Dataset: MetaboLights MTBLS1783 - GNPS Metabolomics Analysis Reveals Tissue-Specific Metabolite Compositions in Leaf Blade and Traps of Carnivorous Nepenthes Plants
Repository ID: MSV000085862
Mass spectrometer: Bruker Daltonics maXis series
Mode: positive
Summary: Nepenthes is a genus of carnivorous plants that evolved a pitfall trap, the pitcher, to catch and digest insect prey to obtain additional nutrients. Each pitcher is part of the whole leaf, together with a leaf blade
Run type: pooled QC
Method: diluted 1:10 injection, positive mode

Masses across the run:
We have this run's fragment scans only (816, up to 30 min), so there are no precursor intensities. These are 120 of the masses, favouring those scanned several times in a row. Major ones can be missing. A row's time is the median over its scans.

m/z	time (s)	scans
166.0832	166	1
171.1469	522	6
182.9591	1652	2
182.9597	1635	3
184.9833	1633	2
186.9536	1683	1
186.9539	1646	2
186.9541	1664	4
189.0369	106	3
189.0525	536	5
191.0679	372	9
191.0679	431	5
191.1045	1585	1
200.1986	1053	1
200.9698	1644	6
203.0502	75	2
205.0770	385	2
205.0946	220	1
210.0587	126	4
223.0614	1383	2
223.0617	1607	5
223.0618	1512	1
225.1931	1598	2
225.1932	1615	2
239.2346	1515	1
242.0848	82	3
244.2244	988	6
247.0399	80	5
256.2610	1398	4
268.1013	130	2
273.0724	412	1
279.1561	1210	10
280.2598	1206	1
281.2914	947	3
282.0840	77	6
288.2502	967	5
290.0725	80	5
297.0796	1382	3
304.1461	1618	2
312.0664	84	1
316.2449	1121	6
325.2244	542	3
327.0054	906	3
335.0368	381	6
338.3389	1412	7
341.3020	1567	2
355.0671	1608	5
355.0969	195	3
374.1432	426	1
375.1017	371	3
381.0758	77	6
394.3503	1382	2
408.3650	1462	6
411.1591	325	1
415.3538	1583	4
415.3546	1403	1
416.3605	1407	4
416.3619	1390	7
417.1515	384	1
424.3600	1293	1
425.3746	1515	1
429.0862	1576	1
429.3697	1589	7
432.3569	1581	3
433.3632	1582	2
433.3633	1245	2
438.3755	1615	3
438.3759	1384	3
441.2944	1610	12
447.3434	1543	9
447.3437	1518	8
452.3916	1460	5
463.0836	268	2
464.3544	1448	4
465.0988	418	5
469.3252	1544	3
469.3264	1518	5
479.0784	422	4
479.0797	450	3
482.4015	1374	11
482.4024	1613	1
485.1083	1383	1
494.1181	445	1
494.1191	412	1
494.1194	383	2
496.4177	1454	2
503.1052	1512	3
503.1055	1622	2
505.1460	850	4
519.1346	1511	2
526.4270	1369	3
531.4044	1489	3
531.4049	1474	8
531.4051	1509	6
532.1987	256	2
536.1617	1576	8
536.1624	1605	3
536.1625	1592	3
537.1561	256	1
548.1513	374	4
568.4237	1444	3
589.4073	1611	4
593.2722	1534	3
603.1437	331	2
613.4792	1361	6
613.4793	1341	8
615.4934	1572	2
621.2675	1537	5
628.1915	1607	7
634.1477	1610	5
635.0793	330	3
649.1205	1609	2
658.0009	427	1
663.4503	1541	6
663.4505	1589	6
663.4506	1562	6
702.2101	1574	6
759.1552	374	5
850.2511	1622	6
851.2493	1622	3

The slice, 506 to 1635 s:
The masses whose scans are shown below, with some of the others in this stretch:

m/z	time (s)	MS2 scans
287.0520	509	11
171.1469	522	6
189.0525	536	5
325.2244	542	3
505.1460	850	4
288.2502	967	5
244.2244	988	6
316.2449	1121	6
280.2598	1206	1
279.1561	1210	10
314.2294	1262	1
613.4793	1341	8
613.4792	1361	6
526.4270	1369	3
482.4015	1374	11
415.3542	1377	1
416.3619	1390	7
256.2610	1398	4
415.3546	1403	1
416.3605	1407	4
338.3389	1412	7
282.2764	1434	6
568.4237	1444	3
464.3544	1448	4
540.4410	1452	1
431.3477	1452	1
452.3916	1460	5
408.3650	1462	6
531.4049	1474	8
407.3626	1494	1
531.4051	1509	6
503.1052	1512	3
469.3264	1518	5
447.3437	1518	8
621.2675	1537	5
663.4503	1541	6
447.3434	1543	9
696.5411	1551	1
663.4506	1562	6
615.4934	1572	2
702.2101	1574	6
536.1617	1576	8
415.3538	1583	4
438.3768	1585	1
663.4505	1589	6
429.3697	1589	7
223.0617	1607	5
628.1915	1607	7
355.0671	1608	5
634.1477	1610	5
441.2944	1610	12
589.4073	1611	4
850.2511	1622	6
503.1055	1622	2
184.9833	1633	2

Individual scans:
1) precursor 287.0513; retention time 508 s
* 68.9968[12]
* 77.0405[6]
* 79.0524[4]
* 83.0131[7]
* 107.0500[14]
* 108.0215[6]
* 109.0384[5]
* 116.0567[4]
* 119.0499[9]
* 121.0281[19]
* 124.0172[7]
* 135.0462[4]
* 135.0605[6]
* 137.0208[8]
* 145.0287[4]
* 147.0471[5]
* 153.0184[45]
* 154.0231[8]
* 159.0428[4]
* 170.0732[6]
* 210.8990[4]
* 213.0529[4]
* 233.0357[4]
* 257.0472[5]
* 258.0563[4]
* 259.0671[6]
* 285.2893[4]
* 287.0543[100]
Ion formula probably C13H12NaO6+.
Peak formulas, by exact mass: 68.9968 C3HO2+; 83.0131 C4H3O2+; 107.0500 C7H7O+; 108.0215 C6H4O2+•; 119.0499 C8H7O+; 121.0281 C7H5O2+; 137.0208 C5H6NaO3+; 145.0287 C9H5O2+; 153.0184 C7H5O4+; 159.0428 C10H7O2+; 213.0529 C11H10NaO3+ loss of C2H2O3; 287.0543 C13H12NaO6+ (precursor)

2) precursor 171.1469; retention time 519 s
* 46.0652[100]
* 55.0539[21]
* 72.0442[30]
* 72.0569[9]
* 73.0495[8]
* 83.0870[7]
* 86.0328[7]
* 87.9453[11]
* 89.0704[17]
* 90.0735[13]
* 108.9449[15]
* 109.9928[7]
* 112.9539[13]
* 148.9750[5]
By mass alone: 89.0704 C3H9N2O+, 55.0539 C4H7+, 46.0652 C2H8N+.

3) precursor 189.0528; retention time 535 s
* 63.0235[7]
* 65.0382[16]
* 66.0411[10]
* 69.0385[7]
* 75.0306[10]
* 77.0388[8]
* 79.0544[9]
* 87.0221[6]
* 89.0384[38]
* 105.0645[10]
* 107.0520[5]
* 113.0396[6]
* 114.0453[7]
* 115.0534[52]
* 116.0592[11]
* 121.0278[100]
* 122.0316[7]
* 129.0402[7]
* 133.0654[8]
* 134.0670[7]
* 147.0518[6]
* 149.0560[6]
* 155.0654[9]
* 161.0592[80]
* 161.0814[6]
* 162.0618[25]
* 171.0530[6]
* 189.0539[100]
Likely Plumbagin, CC1=CC(=O)c2c(O)cccc2C1=O or a close isomer (C11H8O3, [M+H]+). Class: Naphthalenes.
Structure candidates for C11H8O3 [M+H]+, most likely first: 29% Plumbagin, CC1=CC(=O)c2c(O)cccc2C1=O; 7% Isoplumbagin, CC1=CC(=O)c2cccc(O)c2C1=O; 64% not listed
Peak formulas, by exact mass: 63.0235 C5H3+; 65.0382 C5H5+; 77.0388 C6H5+; 89.0384 C7H5+; 113.0396 C9H5+ loss of C2H4O3; 115.0534 C9H7+ loss of C2H2O3; 121.0278 C7H5O2+ loss of C4H4O; 133.0654 C9H9O+ loss of C2O2; 161.0592 C10H9O2+ loss of CO; 189.0539 C11H9O3+ (precursor)

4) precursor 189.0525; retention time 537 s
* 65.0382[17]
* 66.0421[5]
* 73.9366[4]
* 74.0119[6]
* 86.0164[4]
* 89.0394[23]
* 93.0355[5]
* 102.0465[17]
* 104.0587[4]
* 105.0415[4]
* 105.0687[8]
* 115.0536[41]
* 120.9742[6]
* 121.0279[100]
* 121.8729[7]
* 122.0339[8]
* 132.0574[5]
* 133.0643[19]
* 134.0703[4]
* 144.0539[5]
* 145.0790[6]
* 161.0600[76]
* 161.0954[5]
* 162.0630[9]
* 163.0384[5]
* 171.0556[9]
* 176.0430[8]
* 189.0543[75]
Likely Plumbagin, CC1=CC(=O)c2c(O)cccc2C1=O or a close isomer (C11H8O3, [M+H]+). Class: Naphthalenes.
Structure candidates for C11H8O3 [M+H]+, most likely first: 29% Plumbagin, CC1=CC(=O)c2c(O)cccc2C1=O; 7% Isoplumbagin, CC1=CC(=O)c2cccc(O)c2C1=O; 64% not listed
Peak formulas, by exact mass: 65.0382 C5H5+; 89.0394 C7H5+; 102.0465 C8H6+•; 105.0687 C8H9+ loss of C3O3; 115.0536 C9H7+ loss of C2H2O3; 121.0279 C7H5O2+ loss of C4H4O; 133.0643 C9H9O+ loss of C2O2; 161.0600 C10H9O2+ loss of CO; 163.0384 C9H7O3+ loss of C2H2; 189.0543 C11H9O3+ (precursor)

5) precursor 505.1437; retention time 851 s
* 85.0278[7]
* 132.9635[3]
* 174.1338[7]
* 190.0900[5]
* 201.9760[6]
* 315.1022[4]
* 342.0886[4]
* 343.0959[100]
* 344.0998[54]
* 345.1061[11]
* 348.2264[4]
Ion C23H25N2O11+, likely [M+H]+ of C23H24N2O11; structure open. This scan alone may not settle the call.
Structure candidates for C23H24N2O11 [M+H]+, most likely first: 9% O=C(O)c1cc(C=CN2CCc3cc(OC4OC(CO)C(O)C(O)C4O)c(O)cc32)cc(C(=O)O)n1; 8% O=C(O)c1cc(C=CN2c3cc(O)c(OC4OC(CO)C(O)C(O)C4O)cc3CC2C(=O)O)ccn1; 83% not listed
Peak formulas, by exact mass: 85.0278 C4H5O2+; 344.0998 C17H16N2O6+•; 345.1061 C17H17N2O6+

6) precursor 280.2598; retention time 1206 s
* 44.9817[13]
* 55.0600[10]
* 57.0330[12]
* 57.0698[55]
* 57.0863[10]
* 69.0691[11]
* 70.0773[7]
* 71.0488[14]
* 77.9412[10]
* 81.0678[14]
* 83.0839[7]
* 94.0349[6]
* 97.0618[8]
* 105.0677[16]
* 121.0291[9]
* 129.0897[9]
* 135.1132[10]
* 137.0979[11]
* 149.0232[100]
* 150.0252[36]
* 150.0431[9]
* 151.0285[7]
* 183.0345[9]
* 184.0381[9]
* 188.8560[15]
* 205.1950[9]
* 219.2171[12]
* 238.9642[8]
By mass alone: 69.0691 C5H9+, 57.0698 C4H9+, 57.0330 C3H5O+.

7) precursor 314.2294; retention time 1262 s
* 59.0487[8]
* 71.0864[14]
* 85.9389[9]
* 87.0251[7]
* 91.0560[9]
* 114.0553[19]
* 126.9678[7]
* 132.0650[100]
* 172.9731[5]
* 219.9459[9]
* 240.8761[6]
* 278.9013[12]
By mass alone: 114.0553 C5H8NO2+, 71.0864 C5H11+, 59.0487 C3H7O+. Formula candidates: C17H32NO4+ 0.20.

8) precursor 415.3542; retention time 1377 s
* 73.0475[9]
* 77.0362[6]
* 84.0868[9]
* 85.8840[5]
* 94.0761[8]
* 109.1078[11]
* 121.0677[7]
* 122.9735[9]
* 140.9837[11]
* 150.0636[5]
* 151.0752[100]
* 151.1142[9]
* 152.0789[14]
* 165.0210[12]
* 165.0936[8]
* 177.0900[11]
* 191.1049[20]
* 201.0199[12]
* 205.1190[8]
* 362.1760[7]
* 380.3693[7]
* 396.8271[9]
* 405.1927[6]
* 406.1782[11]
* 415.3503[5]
Ion formula probably C28H47O2+.
Structure candidates for C28H46O2 [M+H]+, most likely first: 13% CC(C)=CCCC(C)CCCC(C)CCCC1(C)CCc2cc(O)c(C)c(C)c2O1; 8% CC(=CCCC(C)CCCC1(C)CCc2cc(O)c(C)c(C)c2O1)CCCC(C)C; 8% CC(=CCCC1(C)CCc2cc(O)c(C)c(C)c2O1)CCCC(C)CCCC(C)C; 6% CC(C)=CCCC(C)CCCC(C)CCCC1(C)CCc2c(C)c(O)cc(C)c2O1; 6% CC(=CCCC1(C)CCc2c(C)c(O)cc(C)c2O1)CCCC(C)CCCC(C)C; 59% not listed
Peak formulas, by exact mass: 151.0752 C9H11O2+; 177.0900 C11H13O2+; 191.1049 C12H15O2+

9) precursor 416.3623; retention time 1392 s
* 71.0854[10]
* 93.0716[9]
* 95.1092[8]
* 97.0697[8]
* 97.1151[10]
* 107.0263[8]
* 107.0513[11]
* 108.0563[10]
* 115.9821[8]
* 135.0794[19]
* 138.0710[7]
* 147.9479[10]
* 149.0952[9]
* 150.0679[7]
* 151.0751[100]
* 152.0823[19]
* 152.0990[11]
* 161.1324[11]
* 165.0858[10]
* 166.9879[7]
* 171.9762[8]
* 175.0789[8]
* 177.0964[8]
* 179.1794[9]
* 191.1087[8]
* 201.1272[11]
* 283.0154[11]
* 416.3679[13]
By mass alone: 161.1324 C12H17+, 71.0854 C5H11+.

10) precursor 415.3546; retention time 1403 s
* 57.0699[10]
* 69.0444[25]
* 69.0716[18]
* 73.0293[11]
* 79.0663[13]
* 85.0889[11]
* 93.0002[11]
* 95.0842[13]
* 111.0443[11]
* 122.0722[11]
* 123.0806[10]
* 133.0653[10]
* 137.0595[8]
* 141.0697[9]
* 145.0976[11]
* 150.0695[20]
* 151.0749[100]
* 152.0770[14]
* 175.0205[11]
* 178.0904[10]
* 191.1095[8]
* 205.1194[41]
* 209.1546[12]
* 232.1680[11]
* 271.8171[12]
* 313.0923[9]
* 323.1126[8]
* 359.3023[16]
Ion formula probably C28H47O2+. Much of the strong signal is not assigned to this ion.

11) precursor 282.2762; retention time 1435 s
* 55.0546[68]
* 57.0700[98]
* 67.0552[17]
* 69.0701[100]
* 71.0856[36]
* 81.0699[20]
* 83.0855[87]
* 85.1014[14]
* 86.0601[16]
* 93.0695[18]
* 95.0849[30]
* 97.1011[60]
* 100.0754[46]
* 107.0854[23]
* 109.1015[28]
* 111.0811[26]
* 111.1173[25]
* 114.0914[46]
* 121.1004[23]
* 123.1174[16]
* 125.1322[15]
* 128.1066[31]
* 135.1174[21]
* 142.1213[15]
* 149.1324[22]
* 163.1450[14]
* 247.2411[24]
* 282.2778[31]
Ion C18H36NO+, likely [M+H]+ of C18H35NO; structure open. Class: Fatty Acyls.
Peak formulas, by exact mass: 55.0546 C4H7+; 57.0700 C4H9+; 67.0552 C5H7+; 69.0701 C5H9+; 71.0856 C5H11+; 81.0699 C6H9+; 83.0855 C6H11+; 85.1014 C6H13+; 86.0601 C4H8NO+; 93.0695 C7H9+; 95.0849 C7H11+; 97.1011 C7H13+; 100.0754 C5H10NO+; 107.0854 C8H11+; 109.1015 C8H13+; 111.0811 C7H11O+; 111.1173 C8H15+; 114.0914 C6H12NO+; 121.1004 C9H13+; 123.1174 C9H15+; 125.1322 C9H17+; 128.1066 C7H14NO+; 135.1174 C10H15+; 142.1213 C8H16NO+; 149.1324 C11H17+; 247.2411 C18H31+ loss of H2O + NH3; 282.2778 C18H36NO+ (precursor)

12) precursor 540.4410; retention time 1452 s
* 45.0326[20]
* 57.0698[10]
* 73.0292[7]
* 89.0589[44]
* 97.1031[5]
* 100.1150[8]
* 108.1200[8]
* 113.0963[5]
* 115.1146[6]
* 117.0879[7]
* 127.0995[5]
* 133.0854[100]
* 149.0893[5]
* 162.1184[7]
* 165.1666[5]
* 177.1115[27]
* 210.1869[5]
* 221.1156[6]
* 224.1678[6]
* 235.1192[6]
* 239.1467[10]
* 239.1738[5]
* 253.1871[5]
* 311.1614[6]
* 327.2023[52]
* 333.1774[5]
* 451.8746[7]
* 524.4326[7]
Ion formula probably C28H62NO8+. This scan alone may not settle the call.
Structure candidates for C28H58O8 [M+NH4]+, most likely first: 25% CCCCCCCCCCCCCCOCCOCCOCCOCCOCCOCCOCCO; 75% not listed
Peak formulas, by exact mass: 45.0326 C2H5O+; 57.0698 C4H9+; 73.0292 C3H5O2+; 113.0963 C7H13O+; 221.1156 C13H17O3+; 239.1467 C10H23O6+; 327.2023 C14H31O8+

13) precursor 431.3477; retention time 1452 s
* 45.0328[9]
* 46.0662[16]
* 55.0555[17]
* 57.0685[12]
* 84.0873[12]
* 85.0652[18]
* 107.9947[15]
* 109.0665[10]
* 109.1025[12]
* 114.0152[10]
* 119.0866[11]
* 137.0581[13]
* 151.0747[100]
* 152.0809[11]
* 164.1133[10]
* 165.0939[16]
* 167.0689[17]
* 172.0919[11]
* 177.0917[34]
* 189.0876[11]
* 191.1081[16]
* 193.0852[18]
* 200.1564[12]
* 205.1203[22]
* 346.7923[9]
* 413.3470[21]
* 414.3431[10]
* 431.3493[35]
Ion formula probably C28H47O3+. This scan alone may not settle the call.
Peak formulas, by exact mass: 45.0328 C2H5O+; 57.0685 C4H9+; 85.0652 C5H9O+; 151.0747 C9H11O2+; 167.0689 C9H11O3+; 177.0917 C11H13O2+; 193.0852 C11H13O3+; 200.1564 C15H20+•; 205.1203 C13H17O2+; 431.3493 C28H47O3+ (precursor)

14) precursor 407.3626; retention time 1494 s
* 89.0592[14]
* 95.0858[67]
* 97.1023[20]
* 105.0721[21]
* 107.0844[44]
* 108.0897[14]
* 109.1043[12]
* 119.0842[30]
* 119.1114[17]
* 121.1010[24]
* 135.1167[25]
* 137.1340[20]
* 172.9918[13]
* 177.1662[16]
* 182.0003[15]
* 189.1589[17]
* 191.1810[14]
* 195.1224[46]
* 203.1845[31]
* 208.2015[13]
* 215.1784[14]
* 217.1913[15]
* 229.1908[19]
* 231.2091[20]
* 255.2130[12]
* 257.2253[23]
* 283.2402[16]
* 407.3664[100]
Ion formula C30H47+; adduct and structure open. This scan alone may not settle the call.

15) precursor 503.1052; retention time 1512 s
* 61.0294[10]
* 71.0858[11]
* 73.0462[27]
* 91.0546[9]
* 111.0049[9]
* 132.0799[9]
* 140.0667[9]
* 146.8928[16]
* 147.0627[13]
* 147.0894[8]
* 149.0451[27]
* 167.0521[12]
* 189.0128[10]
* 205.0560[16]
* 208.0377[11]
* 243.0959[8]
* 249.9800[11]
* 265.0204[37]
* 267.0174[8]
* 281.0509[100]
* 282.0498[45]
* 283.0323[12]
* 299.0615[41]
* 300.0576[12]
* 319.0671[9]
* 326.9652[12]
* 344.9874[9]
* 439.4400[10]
By mass alone: 91.0546 C7H7+, 71.0858 C5H11+, 61.0294 C2H5O2+.

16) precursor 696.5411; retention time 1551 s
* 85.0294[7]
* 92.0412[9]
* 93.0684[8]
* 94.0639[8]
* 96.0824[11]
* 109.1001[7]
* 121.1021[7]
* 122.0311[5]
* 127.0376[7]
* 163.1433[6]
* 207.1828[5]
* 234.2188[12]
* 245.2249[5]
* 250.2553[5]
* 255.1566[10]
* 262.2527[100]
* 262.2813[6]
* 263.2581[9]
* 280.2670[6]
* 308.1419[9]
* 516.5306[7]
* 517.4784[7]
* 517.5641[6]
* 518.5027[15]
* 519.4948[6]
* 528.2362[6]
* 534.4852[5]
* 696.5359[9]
A weak lead: HexCer 34:3;O2, C40H73NO8, [M+H]+.
Peak formulas, by exact mass: 85.0294 C4H5O2+; 94.0639 C6H8N+; 109.1001 C8H13+; 121.1021 C9H13+; 127.0376 C6H7O3+; 245.2249 C18H29+; 255.1566 C14H23O4+; 262.2527 C18H32N+; 519.4948 C38H63+; 534.4852 C34H64NO3+; 696.5359 C40H74NO8+ (precursor)

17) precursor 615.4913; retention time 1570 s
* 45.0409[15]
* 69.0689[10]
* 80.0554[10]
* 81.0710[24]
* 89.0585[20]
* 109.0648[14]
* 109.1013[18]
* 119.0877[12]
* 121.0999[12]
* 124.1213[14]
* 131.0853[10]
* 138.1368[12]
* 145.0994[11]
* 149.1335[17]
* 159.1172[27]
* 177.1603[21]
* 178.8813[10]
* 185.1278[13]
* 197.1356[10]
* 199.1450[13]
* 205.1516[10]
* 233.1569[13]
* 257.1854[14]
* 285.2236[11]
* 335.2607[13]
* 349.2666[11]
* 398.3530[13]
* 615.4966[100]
Ion formula probably C39H67O5+. This scan alone may not settle the call.

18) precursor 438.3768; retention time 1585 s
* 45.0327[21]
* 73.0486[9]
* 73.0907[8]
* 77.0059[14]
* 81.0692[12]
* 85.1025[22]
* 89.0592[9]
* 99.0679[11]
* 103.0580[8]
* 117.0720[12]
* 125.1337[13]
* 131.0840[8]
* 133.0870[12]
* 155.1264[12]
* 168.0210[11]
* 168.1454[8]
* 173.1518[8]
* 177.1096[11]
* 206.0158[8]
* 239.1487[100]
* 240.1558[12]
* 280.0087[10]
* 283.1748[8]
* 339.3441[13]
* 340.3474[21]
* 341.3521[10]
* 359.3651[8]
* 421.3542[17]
By mass alone: 89.0592 C4H9O2+, 45.0327 C2H5O+.

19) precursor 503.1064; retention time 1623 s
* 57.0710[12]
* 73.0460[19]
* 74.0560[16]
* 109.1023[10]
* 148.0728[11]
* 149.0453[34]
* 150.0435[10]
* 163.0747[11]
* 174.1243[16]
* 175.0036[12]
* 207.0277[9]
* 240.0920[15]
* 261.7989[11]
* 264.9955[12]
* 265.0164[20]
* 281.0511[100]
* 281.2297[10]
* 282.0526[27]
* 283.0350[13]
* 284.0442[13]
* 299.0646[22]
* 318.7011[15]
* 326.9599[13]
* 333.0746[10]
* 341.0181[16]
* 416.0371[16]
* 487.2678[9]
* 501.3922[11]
By mass alone: 57.0710 C4H9+.

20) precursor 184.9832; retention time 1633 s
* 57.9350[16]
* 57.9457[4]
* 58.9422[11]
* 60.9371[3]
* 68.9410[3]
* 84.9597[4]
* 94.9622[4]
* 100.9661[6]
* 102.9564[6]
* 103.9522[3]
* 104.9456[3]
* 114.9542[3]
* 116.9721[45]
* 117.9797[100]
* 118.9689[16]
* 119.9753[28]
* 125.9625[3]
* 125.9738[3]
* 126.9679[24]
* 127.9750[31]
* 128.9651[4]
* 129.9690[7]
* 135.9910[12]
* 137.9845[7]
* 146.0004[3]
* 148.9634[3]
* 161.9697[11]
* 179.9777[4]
Likely inorganic or metal-containing ion.

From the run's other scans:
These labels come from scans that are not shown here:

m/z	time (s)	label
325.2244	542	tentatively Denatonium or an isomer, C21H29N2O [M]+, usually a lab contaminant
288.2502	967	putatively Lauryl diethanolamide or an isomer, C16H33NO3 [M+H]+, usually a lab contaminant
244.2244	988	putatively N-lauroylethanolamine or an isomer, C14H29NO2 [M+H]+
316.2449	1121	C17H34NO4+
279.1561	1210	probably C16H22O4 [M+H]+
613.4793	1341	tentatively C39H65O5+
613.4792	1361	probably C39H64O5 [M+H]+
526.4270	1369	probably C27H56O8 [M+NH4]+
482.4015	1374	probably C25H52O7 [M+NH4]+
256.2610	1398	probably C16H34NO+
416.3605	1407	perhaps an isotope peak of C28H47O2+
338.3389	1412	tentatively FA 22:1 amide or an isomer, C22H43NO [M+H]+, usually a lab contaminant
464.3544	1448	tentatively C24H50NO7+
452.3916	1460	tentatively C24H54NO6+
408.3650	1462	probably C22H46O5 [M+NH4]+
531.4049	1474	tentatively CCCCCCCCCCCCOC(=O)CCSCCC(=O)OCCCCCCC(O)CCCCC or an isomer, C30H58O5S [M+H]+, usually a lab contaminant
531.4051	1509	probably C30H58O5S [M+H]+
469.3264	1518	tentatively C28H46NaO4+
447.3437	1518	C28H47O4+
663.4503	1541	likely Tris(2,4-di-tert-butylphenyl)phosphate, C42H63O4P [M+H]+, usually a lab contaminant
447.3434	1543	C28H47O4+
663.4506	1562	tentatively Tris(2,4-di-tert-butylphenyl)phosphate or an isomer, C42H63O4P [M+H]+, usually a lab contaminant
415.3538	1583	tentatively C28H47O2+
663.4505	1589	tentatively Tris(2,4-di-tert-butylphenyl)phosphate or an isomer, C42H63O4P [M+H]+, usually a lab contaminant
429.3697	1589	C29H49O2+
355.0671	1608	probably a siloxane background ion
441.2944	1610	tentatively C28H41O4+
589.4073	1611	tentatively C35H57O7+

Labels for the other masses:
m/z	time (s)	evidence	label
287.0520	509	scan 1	tentatively C13H12NaO6+
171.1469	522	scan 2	not assigned
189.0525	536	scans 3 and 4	likely Plumbagin or an isomer, C11H8O3 [M+H]+
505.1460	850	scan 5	probably C23H24N2O11 [M+H]+
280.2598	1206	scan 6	not assigned
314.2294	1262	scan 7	not assigned
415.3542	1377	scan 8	tentatively C28H47O2+
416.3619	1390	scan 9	not assigned
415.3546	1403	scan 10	tentatively C28H47O2+ (the spectrum may be mixed)
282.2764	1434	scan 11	probably C18H35NO [M+H]+
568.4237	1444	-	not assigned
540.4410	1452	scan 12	tentatively C28H62NO8+
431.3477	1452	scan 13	tentatively C28H47O3+
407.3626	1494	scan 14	probably C30H47+
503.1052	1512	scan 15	not assigned
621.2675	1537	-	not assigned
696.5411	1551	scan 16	tentatively HexCer 34:3;O2, C40H73NO8 [M+H]+
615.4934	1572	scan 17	tentatively C39H67O5+
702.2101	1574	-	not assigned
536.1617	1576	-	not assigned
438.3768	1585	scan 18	not assigned
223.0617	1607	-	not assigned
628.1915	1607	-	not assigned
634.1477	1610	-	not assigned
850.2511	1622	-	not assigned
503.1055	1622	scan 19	not assigned
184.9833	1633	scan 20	probably an inorganic or metal-containing ion